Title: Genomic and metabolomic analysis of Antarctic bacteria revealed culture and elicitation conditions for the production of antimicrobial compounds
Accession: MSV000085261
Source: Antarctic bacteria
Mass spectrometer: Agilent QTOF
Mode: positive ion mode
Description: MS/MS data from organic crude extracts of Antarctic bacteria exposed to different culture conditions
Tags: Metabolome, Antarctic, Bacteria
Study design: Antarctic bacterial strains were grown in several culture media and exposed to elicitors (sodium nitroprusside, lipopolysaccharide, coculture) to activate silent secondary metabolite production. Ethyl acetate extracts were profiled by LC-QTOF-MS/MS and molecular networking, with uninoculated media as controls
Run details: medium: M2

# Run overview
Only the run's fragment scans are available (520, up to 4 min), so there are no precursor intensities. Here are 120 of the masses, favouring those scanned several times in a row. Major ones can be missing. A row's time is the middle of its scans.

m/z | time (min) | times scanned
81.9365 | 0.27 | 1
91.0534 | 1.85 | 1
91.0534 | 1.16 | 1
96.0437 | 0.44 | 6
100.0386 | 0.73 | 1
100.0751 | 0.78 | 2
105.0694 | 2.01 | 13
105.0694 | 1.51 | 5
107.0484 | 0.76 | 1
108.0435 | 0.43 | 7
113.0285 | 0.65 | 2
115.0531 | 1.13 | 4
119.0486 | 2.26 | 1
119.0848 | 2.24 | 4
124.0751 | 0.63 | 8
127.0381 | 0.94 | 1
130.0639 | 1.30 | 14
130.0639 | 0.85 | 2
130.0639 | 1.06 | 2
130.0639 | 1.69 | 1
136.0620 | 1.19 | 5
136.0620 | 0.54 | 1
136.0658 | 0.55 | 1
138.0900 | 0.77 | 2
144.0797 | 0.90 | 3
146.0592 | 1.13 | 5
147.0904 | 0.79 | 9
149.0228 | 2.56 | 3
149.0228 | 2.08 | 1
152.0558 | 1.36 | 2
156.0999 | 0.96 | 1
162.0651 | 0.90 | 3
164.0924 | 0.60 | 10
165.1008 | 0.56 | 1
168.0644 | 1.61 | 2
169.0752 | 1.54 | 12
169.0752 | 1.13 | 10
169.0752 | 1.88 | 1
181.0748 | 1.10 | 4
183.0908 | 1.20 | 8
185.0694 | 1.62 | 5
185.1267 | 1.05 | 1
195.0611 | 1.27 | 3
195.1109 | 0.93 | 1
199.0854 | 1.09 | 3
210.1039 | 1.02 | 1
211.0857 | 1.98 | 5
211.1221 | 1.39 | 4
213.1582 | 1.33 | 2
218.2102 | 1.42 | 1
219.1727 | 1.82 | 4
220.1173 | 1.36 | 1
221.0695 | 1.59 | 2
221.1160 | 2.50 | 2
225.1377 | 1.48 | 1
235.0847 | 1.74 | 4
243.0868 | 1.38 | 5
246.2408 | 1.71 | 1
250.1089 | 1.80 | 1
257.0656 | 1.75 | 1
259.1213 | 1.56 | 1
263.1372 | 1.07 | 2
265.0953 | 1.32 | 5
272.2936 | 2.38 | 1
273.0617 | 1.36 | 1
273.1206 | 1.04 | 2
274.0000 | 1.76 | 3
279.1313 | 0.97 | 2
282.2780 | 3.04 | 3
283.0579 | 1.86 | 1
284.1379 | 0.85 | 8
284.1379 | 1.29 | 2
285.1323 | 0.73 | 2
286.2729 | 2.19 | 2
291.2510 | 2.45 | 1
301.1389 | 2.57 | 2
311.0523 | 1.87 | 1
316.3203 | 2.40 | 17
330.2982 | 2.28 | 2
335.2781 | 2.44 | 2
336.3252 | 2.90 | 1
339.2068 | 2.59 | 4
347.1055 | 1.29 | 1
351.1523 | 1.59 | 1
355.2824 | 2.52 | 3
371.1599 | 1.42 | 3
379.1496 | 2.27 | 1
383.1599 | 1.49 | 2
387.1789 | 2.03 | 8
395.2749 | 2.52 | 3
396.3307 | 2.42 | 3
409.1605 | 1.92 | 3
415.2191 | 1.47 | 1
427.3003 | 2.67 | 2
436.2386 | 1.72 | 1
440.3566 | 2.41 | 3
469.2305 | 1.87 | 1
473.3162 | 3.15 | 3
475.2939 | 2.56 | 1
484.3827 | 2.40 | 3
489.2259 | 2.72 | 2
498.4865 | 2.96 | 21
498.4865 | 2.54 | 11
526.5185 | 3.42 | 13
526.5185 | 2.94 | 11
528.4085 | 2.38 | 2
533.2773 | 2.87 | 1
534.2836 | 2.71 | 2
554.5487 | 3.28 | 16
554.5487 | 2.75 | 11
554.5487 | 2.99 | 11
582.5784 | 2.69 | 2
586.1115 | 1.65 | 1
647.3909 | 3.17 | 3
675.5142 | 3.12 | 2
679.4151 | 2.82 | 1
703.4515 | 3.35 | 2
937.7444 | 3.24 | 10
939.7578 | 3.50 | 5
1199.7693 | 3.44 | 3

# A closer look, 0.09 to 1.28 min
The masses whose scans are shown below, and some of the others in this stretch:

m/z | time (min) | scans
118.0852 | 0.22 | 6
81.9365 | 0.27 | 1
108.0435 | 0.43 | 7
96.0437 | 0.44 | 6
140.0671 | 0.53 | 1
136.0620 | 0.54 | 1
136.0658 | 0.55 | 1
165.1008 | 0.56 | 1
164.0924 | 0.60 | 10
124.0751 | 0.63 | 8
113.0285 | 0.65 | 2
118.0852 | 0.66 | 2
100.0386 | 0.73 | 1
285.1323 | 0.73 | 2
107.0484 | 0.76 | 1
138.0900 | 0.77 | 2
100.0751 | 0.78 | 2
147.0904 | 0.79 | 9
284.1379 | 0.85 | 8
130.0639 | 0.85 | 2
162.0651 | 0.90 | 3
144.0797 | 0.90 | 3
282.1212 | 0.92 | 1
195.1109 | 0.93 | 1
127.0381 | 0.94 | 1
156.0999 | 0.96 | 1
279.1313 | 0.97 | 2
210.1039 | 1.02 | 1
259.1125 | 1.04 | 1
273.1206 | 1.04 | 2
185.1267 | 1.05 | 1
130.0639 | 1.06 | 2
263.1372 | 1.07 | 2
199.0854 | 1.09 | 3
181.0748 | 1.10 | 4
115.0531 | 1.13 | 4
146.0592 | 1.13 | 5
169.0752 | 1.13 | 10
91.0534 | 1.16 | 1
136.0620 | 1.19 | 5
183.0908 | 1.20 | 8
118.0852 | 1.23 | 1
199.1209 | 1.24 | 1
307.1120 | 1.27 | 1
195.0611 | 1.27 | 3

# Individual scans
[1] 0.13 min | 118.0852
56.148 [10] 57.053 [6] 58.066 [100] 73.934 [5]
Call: The ion is C5H12NO2+.
Peaks:
- 58.066 = C3H8N+ (loss of C2H4O2)

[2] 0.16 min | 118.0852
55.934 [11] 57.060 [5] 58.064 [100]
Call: The ion is C5H12NO2+. Class: Carboxylic acids and derivatives.
Peaks:
- 58.064 = C3H8N+ (loss of C2H4O2)

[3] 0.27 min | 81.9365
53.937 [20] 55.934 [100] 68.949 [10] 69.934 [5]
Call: Reads as inorganic or metal-containing ion.

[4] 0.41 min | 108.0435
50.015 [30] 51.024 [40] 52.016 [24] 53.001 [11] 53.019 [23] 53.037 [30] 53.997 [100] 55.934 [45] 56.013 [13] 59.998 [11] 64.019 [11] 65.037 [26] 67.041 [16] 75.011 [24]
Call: Likely formula C6H5NO ([M+H]+, ion C6H6NO+).
Peaks:
- 51.024 = C4H3+ (loss of C2H3NO)
- 53.001 = C3HO+ (loss of C3H5N)
- 53.037 = C4H5+ (loss of C2HNO)
- 53.997 = C2NO+ (loss of C4H6)
- 56.013 = C2H2NO+ (loss of C4H4)
- 64.019 = C4H2N+ (loss of C2H4O)

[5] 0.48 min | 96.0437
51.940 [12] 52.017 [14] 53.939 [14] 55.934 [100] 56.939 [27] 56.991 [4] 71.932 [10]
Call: Reads as inorganic or metal-containing ion.

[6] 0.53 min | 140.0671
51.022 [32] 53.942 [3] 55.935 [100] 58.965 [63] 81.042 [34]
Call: The ion is C5H11NNaO2+. Another ion of the same compound would help confirm this. Much of the strong signal is not assigned to this ion.

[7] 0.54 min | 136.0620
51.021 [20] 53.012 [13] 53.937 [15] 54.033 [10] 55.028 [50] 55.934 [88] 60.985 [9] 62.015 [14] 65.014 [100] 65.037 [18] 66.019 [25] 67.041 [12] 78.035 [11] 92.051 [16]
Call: The ion is C5H6N5+. Much of the strong signal is not assigned to this ion.

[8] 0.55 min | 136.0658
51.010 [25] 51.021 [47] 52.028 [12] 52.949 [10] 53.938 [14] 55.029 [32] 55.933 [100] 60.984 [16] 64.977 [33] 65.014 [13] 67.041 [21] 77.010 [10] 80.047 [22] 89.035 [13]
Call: No formula scored well. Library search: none.

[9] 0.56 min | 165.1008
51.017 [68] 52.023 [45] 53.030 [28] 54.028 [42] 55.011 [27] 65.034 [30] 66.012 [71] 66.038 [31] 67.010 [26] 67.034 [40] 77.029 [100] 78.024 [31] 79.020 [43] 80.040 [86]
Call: Tentative composition C9H13N2O+. Another ion of the same compound would help confirm this. Much of the strong signal is not assigned to this ion.

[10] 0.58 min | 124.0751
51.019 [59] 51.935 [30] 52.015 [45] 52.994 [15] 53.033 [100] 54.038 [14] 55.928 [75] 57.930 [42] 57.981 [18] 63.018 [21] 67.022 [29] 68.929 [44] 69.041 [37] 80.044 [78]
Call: Tentative composition C7H10NO+. Much of the strong signal is not assigned to this ion.

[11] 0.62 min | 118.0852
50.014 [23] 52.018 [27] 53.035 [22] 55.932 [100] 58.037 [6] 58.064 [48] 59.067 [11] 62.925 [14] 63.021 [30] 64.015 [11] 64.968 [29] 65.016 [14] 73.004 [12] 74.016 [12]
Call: The ion is C5H12NO2+. A better scan would help confirm this. Much of the strong signal is not assigned to this ion.

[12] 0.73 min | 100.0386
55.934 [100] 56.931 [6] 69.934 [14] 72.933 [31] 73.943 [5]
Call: The ion is C4H6NO2+. A better scan would help confirm this. Much of the strong signal is not assigned to this ion.

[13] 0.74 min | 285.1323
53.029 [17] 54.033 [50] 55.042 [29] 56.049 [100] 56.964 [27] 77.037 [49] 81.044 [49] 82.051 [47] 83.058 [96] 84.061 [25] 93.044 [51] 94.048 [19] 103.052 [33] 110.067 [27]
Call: By mass alone: 56.049 C3H6N+, 54.033 C3H4N+. No formula scored well. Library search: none.

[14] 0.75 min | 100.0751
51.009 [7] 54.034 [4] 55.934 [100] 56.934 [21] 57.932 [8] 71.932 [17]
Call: Tentative composition C5H10NO+. Much of the strong signal is not assigned to this ion.

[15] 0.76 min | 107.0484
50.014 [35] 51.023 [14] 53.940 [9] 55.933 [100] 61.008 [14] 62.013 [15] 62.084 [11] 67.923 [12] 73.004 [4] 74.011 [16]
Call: The ion is C7H7O+. A better scan would help confirm this. Much of the strong signal is not assigned to this ion.

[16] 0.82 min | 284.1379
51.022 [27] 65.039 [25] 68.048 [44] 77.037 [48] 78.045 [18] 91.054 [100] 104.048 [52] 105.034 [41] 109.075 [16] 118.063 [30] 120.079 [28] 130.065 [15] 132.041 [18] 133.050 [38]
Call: Likely formula C16H17N3O2 ([M+H]+, ion C16H18N3O2+).
Peaks:
- 51.022 = C4H3+
- 65.039 = C5H5+
- 68.048 = C4H6N+
- 77.037 = C6H5+
- 91.054 = C7H7+
- 104.048 = C7H6N+
- 105.034 = C7H5O+
- 109.075 = C6H9N2+
- 130.065 = C9H8N+

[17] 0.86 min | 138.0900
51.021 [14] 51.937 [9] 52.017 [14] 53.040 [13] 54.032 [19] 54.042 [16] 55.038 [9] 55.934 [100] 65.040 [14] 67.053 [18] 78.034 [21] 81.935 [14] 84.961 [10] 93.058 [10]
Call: The ion is C8H12NO+. A better scan would help confirm this. Much of the strong signal is not assigned to this ion.

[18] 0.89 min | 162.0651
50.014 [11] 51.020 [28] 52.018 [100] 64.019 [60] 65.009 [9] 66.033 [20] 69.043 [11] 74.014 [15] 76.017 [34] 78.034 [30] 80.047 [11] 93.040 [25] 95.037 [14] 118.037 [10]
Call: Likely formula C8H7N3O ([M+H]+, ion C8H8N3O+). A better scan would help confirm this.
Peaks:
- 52.018 = C3H2N+
- 64.019 = C4H2N+ (loss of C4H6N2O)
- 66.033 = C4H4N+ (loss of C4H4N2O)
- 69.043 = C3H5N2+ (loss of C5H3NO)
- 78.034 = C5H4N+ (loss of C3H4N2O)

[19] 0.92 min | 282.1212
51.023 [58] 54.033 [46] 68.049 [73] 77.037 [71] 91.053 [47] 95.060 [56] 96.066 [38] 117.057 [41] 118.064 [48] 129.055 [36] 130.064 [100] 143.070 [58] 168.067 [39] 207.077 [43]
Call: Tentative composition C16H16N3O2+. A better scan would help confirm this.
Peaks:
- 51.023 = C4H3+
- 54.033 = C3H4N+
- 68.049 = C4H6N+
- 77.037 = C6H5+
- 91.053 = C7H7+
- 95.060 = C5H7N2+
- 118.064 = C8H8N+
- 130.064 = C9H8N+

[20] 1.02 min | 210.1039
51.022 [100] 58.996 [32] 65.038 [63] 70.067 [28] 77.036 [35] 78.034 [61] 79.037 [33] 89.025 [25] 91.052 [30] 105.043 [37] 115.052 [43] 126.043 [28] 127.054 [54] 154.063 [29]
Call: By mass alone: 78.034 C5H4N+, 70.067 C4H8N+. Commonly read as 70.067 (proline immonium), though other structures fit. Formula candidates: C13H12N3+, score 0.14; C12H17ClN+, score 0.09. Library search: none.

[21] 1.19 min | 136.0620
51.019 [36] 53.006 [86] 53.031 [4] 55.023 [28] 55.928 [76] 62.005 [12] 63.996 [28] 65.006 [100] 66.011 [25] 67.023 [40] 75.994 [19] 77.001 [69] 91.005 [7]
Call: Tentative composition C5H6N5+. Much of the strong signal is not assigned to this ion.

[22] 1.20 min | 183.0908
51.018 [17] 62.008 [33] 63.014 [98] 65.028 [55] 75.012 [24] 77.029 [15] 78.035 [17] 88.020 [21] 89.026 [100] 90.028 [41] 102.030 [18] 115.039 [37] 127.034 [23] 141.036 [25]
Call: The ion is C12H11N2+. A better scan would help confirm this. Much of the strong signal is not assigned to this ion.

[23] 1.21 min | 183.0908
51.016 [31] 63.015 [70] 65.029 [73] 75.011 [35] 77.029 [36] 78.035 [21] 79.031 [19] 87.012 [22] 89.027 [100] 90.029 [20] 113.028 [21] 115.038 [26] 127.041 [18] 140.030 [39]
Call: Tentative composition C12H11N2+. A better scan would help confirm this. Much of the strong signal is not assigned to this ion.

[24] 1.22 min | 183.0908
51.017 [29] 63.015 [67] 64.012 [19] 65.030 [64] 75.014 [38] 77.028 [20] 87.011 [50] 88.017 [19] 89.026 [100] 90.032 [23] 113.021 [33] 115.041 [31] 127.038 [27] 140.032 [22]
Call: The ion is C12H11N2+. A better scan would help confirm this. Much of the strong signal is not assigned to this ion.

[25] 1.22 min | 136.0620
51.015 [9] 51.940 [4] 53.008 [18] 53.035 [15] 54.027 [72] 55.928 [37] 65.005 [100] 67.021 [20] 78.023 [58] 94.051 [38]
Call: Tentative composition C5H6N5+. A better scan would help confirm this. Much of the strong signal is not assigned to this ion.

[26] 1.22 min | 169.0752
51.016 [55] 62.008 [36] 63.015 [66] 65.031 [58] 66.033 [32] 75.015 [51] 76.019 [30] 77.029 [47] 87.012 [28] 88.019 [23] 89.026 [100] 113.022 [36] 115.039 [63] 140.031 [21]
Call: The ion is C11H9N2+. A better scan would help confirm this. Much of the strong signal is not assigned to this ion.

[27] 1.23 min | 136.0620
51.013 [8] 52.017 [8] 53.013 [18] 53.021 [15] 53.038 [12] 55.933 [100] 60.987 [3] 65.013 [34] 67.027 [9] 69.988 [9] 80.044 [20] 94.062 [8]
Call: The ion is C5H6N5+. Much of the strong signal is not assigned to this ion.

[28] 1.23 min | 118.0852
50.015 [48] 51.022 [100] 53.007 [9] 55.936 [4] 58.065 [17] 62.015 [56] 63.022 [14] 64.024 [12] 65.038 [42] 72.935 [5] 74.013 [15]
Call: Tentative composition C5H12NO2+.
Peaks:
- 51.022 = C4H3+
- 58.065 = C3H8N+ (loss of C2H4O2)
- 65.038 = C5H5+ (loss of 2 H2O + NH3)

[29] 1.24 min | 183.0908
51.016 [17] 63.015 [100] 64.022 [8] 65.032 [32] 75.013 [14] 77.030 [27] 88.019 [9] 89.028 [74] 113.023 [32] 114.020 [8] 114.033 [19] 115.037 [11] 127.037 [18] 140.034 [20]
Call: The ion is C12H11N2+. A better scan would help confirm this. Much of the strong signal is not assigned to this ion.

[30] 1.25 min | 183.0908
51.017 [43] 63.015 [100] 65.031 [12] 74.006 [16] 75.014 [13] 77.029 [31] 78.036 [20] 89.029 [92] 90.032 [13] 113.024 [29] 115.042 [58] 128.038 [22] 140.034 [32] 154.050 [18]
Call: The ion is C12H11N2+. A better scan would help confirm this. Much of the strong signal is not assigned to this ion.

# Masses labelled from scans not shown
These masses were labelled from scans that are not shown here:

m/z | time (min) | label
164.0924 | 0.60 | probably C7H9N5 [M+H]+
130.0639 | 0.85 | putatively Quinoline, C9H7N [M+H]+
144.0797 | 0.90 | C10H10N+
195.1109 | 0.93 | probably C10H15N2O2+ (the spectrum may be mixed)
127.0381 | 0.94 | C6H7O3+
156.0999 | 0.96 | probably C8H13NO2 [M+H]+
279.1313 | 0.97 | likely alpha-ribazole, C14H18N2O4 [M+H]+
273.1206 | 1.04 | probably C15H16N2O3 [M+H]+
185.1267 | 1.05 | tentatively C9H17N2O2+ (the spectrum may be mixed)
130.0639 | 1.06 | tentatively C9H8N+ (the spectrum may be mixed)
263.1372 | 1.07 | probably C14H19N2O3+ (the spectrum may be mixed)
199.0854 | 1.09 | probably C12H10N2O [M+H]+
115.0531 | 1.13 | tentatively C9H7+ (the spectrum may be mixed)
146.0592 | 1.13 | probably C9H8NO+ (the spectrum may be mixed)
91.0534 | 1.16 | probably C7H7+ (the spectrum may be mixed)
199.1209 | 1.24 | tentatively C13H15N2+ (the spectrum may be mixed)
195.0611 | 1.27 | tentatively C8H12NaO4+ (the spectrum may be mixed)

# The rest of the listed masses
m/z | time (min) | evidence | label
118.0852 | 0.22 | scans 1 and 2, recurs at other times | C5H12NO2+ (perhaps background, or a peak's tail)
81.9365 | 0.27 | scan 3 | probably an inorganic or metal-containing ion
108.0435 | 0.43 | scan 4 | probably C6H5NO [M+H]+
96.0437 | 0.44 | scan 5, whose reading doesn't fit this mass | unlabelled
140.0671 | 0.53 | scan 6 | probably C5H11NNaO2+ (the spectrum may be mixed)
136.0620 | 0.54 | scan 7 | probably C5H6N5+ (the spectrum may be mixed)
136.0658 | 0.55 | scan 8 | unlabelled
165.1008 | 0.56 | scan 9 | tentatively C9H13N2O+ (the spectrum may be mixed)
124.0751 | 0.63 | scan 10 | tentatively C7H10NO+ (the spectrum may be mixed)
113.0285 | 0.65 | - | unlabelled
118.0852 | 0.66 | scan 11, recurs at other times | probably C5H12NO2+ (the spectrum may be mixed) (perhaps background, or a peak's tail)
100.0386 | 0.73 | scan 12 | probably C4H6NO2+ (the spectrum may be mixed)
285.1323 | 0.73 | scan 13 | unlabelled
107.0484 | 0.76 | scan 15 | probably C7H7O+ (the spectrum may be mixed)
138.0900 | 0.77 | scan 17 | probably C8H12NO+ (the spectrum may be mixed)
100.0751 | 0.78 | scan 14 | tentatively C5H10NO+ (the spectrum may be mixed)
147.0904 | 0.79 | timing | probably [M+NH4]+ of the molecule that gives 130.0639 (putatively Quinoline)
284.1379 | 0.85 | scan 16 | probably C16H17N3O2 [M+H]+
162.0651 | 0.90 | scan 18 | probably C8H7N3O [M+H]+
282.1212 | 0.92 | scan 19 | tentatively C16H16N3O2+
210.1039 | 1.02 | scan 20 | unlabelled
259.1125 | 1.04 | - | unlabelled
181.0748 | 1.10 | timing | probably [M+H-H2O]+ of the molecule that gives 199.0854 (C12H10N2O)
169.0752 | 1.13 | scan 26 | probably C11H9N2+ (the spectrum may be mixed)
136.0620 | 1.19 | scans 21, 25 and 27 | tentatively C5H6N5+ (the spectrum may be mixed)
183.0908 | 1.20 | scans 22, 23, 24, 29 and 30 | probably C12H11N2+ (the spectrum may be mixed)
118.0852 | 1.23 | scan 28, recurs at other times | tentatively C5H12NO2+ (perhaps background, or a peak's tail)
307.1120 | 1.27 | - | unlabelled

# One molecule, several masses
- At 0.85 min, 2 masses probably come from one molecule, putatively Quinoline (C9H7N): 130.0639 [M+H]+ and 147.0904 [M+NH4]+.
- At 1.09 min, 2 masses probably come from one molecule, C12H10N2O: 199.0854 [M+H]+ and 181.0748 [M+H-H2O]+.